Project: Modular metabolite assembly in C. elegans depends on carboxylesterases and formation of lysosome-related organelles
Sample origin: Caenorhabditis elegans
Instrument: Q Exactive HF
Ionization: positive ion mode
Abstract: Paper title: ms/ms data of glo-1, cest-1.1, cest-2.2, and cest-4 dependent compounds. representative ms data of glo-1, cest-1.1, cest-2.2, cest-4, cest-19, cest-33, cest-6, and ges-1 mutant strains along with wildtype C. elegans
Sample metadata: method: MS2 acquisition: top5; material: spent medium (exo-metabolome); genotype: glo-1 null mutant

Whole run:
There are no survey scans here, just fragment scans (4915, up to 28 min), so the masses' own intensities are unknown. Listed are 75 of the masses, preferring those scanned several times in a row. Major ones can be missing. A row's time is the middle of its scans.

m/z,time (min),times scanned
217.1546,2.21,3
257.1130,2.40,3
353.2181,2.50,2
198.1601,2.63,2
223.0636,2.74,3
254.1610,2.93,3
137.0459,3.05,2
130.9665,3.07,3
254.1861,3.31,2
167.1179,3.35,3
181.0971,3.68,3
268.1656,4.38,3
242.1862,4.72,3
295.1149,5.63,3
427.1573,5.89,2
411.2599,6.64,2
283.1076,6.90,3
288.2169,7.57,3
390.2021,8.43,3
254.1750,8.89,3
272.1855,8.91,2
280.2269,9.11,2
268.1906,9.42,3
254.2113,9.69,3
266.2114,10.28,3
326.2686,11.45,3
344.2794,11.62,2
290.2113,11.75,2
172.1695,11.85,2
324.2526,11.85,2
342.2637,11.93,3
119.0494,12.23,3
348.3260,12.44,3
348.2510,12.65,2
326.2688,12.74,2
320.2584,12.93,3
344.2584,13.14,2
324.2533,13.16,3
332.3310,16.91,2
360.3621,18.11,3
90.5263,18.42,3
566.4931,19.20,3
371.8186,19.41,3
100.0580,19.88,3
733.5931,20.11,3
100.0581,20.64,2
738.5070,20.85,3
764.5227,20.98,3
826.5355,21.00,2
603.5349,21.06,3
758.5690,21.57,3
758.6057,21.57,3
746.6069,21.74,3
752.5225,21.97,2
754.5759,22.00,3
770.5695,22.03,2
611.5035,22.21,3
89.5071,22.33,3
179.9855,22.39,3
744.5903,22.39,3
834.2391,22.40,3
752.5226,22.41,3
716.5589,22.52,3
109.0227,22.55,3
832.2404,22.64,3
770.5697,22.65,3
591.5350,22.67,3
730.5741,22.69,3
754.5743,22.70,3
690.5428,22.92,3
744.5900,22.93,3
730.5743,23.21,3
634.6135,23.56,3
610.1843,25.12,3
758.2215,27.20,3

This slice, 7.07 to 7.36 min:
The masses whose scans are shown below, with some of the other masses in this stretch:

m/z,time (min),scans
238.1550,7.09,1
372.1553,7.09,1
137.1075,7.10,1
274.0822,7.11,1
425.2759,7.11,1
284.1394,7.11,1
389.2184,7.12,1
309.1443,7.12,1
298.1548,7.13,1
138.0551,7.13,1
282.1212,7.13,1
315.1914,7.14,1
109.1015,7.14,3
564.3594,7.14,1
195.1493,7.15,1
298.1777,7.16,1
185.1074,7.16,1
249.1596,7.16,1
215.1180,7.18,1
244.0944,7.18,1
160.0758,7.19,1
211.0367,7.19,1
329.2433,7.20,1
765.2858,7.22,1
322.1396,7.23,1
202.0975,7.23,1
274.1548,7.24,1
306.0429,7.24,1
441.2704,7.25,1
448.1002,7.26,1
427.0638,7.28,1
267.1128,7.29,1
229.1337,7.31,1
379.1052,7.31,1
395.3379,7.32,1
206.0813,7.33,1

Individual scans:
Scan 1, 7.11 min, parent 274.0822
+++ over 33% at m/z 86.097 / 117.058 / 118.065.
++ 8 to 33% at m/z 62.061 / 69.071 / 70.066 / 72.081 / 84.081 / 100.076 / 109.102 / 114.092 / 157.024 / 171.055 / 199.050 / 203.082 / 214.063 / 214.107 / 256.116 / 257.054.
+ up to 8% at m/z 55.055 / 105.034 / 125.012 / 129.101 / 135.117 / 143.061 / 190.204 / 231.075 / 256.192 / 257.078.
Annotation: C13H12N3O4+; most likely C13H11N3O4 as [M+H]+. No structure assigned.

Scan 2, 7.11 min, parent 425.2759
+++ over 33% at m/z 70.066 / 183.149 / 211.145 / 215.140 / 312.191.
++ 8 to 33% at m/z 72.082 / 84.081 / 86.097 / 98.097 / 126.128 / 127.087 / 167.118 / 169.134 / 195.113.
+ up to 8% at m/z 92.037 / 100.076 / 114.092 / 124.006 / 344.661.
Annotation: C21H37N4O5+; most likely C21H36N4O5 as [M+H]+. No structure assigned.
Peak assignments: 215.140: C10H19N2O3+ | 211.145: C11H19N2O2+ | 195.113: C10H15N2O2+ | 183.149: C10H19N2O+ | 169.134: C9H17N2O+ | 167.118: C9H15N2O+ | 127.087: C6H11N2O+ | 126.128: C8H16N+ | 114.092: C6H12NO+ | 100.076: C5H10NO+ | 98.097: C6H12N+ | 86.097: C5H12N+ | 84.081: C5H10N+ | 72.082: C4H10N+ | 70.066: C4H8N+

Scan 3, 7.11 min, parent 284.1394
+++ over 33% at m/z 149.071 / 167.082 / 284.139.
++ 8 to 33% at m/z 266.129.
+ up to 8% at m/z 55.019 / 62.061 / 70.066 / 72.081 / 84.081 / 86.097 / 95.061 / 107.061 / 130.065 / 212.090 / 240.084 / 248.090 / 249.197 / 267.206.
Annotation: Best ion formula, uncertain: C16H18N3O2+.
Peak assignments: 284.139: C16H18N3O2+ (precursor) | 167.082: C8H11N2O2+ | 149.071: C8H9N2O+ | 107.061: C6H7N2+ | 62.061: C2H8NO+

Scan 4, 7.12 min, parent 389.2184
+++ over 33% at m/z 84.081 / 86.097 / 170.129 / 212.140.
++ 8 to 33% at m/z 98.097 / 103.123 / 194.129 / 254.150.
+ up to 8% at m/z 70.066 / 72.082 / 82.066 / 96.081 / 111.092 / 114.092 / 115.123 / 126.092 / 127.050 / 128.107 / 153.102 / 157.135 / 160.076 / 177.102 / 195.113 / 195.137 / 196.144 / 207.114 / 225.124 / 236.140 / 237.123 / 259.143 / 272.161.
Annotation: C20H29N4O4+; most likely C20H28N4O4 as [M+H]+. No structure assigned.
Peak assignments: 272.161: C12H22N3O4+ | 212.140: C10H18N3O2+ | 195.113: C10H15N2O2+ | 194.129: C10H16N3O+ | 170.129: C8H16N3O+ | 103.123: C5H15N2+ | 98.097: C6H12N+ | 86.097: C5H12N+ | 84.081: C5H10N+

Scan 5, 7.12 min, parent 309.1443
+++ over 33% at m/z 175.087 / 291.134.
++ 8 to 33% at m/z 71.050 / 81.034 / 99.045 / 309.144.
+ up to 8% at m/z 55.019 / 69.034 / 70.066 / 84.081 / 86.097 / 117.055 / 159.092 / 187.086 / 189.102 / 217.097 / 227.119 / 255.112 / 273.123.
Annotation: C15H21N2O5+; most likely C15H20N2O5 as [M+H]+. No structure assigned.
Peak assignments: 309.144: C15H21N2O5+ (precursor) | 175.087: C10H11N2O+ | 99.045: C5H7O2+ | 81.034: C5H5O+ | 71.050: C4H7O+ | 69.034: C4H5O+
Structure candidates for C15H20N2O5 [M+H]+, most likely first: Cc1cc2ncc(=O)n(CC(O)C(O)C(O)CO)c2cc1C 44% | not listed 56%

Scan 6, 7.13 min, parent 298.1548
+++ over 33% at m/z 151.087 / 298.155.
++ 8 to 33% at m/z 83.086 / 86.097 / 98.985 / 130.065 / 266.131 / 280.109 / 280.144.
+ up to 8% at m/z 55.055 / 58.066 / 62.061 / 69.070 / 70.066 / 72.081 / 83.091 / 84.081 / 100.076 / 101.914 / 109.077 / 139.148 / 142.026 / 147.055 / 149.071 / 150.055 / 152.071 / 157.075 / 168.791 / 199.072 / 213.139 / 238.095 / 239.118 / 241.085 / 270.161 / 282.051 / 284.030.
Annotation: C17H20N3O2+; most likely C17H19N3O2 as [M+H]+. No structure assigned.
Peak assignments: 298.155: C17H20N3O2+ (precursor) | 270.161: C16H20N3O+ (loss of CO) | 152.071: C8H10NO2+ | 151.087: C8H11N2O+ | 150.055: C8H8NO2+ | 149.071: C8H9N2O+ | 147.055: C8H7N2O+ | 130.065: C9H8N+ | 109.077: C6H9N2+ | 100.076: C5H10NO+ | 86.097: C5H12N+ | 84.081: C5H10N+ | 83.086: C6H11+ | 72.081: C4H10N+ | 70.066: C4H8N+ | 69.070: C5H9+ | 62.061: C2H8NO+ | 55.055: C4H7+

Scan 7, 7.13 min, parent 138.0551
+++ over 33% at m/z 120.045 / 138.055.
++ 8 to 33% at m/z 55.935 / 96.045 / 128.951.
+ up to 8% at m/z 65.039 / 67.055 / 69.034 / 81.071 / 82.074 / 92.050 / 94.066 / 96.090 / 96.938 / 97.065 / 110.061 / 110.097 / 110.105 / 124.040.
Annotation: Composition C7H8NO2+; not identified further.
Peak assignments: 138.055: C7H8NO2+ (precursor) | 124.040: C6H6NO2+ (loss of CH2) | 120.045: C7H6NO+ (loss of H2O) | 110.061: C6H8NO+ (loss of CO) | 96.045: C5H6NO+ (loss of C2H2O) | 69.034: C4H5O+ (loss of C3H3NO) | 67.055: C5H7+ (loss of C2HNO2)

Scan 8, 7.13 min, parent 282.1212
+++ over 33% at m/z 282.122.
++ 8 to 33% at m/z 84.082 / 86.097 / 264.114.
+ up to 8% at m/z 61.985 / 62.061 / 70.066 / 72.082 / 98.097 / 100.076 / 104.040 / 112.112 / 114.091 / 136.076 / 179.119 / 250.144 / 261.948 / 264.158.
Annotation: Small ions: 114.091 C6H12NO+, 112.112 C7H14N+, 100.076 C5H10NO+, 98.097 C6H12N+, 86.097 C5H12N+, 84.082 C5H10N+, 72.082 C4H10N+, 70.066 C4H8N+. Commonly read as 86.097 (leucine or isoleucine immonium), 84.082 (lysine or pipecolate immonium), 70.066 (proline immonium), though other structures fit.

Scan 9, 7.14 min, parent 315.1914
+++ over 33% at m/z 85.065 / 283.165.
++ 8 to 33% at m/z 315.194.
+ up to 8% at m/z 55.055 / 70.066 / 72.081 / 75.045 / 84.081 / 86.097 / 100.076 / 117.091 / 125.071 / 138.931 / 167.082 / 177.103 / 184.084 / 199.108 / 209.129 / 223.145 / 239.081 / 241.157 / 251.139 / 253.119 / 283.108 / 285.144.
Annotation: Mass differences fit CH4O to 283.165. Small ions: 86.097 C5H12N+, 85.065 C5H9O+, 84.081 C5H10N+.

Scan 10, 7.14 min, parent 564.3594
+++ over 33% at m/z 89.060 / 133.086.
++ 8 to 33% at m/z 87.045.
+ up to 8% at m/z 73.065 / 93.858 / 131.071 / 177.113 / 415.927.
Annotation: C24H50O13, [M+NH4]+: dodecaethylene glycol or an isomer (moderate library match). OCCOCCOCCOCCOCCOCCOCCOCCOCCOCCOCCOCCO.
Peak assignments: 177.113: C8H17O4+ | 133.086: C6H13O3+ | 131.071: C6H11O3+ | 89.060: C4H9O2+ | 87.045: C4H7O2+ | 73.065: C4H9O+

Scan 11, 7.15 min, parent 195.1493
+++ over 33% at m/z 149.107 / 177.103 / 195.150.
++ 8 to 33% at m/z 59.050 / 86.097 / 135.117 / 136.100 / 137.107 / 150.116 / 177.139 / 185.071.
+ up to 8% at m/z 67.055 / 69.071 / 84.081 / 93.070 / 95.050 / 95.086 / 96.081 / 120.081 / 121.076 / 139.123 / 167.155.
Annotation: Best ion formula, uncertain: C11H19N2O+.
Peak assignments: 195.150: C11H19N2O+ (precursor) | 177.139: C11H17N2+ (loss of H2O) | 167.155: C10H19N2+ (loss of CO) | 150.116: C9H14N2+• | 149.107: C9H13N2+ (loss of C2H6O) | 139.123: C8H15N2+ (loss of C3H4O) | 137.107: C8H13N2+ (loss of C3H6O) | 135.117: C10H15+ (loss of CH4N2O) | 121.076: C7H9N2+ (loss of C4H10O) | 120.081: C8H10N+ (loss of C3H9NO) | 96.081: C6H10N+ (loss of C5H9NO) | 95.086: C7H11+ | 95.050: C6H7O+ | 93.070: C7H9+ | 86.097: C5H12N+ | 84.081: C5H10N+ | 69.071: C5H9+ | 67.055: C5H7+ | 59.050: C3H7O+

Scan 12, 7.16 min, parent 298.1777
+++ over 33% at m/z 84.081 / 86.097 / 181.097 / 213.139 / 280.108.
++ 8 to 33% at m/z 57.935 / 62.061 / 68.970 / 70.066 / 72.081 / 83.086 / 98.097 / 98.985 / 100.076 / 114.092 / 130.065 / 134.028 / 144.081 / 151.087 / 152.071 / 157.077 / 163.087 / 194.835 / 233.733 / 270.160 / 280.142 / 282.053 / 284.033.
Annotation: Small ions: 163.087 C9H11N2O+, 144.081 C10H10N+, 130.065 C9H8N+, 114.092 C6H12NO+, 100.076 C5H10NO+, 98.097 C6H12N+, 86.097 C5H12N+, 84.081 C5H10N+, 83.086 C6H11+, 72.081 C4H10N+, 70.066 C4H8N+, 62.061 C2H8NO+. Commonly read as 130.065 (indole methylene), 86.097 (leucine or isoleucine immonium), 84.081 (lysine or pipecolate immonium), though other structures fit.

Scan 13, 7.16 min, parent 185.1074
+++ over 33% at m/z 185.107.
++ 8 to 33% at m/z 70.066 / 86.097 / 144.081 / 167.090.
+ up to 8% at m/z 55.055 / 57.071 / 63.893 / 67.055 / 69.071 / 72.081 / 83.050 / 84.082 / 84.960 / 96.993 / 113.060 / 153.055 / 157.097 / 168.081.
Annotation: Composition C12H13N2+; not identified further.

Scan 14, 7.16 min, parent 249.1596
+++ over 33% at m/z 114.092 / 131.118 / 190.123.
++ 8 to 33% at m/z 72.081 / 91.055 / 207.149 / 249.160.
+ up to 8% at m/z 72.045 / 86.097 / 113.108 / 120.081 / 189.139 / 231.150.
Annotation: Composition C14H21N2O2+; not identified further. Likely class: Benzene and substituted derivatives.
Peak assignments: 249.160: C14H21N2O2+ (precursor) | 207.149: C12H19N2O+ (loss of C2H2O) | 190.123: C12H16NO+ (loss of C2H5NO) | 131.118: C6H15N2O+ | 114.092: C6H12NO+ | 91.055: C7H7+ | 72.081: C4H10N+

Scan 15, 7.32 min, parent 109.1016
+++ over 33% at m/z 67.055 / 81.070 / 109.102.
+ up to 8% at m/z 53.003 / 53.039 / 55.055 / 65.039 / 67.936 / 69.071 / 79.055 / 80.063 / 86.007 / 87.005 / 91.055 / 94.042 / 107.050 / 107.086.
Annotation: Composition C8H13+; not identified further.
Peak assignments: 109.102: C8H13+ (precursor) | 81.070: C6H9+ (loss of C2H4) | 79.055: C6H7+ (loss of C2H6) | 69.071: C5H9+ (loss of C3H4) | 67.055: C5H7+ (loss of C3H6) | 55.055: C4H7+ (loss of C4H6)

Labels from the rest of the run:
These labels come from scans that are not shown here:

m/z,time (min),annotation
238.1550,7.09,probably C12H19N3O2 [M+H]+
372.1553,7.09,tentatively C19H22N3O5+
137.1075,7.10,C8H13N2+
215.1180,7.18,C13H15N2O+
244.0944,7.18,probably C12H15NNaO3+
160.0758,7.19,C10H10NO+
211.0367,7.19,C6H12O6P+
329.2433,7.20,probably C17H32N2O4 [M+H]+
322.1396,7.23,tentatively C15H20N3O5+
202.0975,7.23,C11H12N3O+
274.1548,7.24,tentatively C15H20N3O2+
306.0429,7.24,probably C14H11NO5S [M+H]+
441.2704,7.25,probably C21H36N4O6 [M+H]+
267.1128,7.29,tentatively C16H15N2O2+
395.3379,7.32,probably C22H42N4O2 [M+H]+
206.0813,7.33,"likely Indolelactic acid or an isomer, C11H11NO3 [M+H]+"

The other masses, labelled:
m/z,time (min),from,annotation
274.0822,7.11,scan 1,probably C13H11N3O4 [M+H]+
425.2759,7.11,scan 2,probably C21H36N4O5 [M+H]+
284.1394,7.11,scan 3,tentatively C16H18N3O2+
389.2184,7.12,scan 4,probably C20H28N4O4 [M+H]+
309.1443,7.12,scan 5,probably C15H20N2O5 [M+H]+
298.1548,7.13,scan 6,probably C17H19N3O2 [M+H]+
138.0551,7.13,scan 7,C7H8NO2+
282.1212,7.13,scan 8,unlabelled
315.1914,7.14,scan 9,unlabelled
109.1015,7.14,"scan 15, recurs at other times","C8H13+ (perhaps background, or a peak's tail)"
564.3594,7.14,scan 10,"tentatively dodecaethylene glycol or an isomer, C24H50O13 [M+NH4]+, usually a lab contaminant"
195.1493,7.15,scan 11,tentatively C11H19N2O+
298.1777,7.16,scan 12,unlabelled
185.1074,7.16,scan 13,probably C12H13N2+
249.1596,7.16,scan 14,C14H21N2O2+
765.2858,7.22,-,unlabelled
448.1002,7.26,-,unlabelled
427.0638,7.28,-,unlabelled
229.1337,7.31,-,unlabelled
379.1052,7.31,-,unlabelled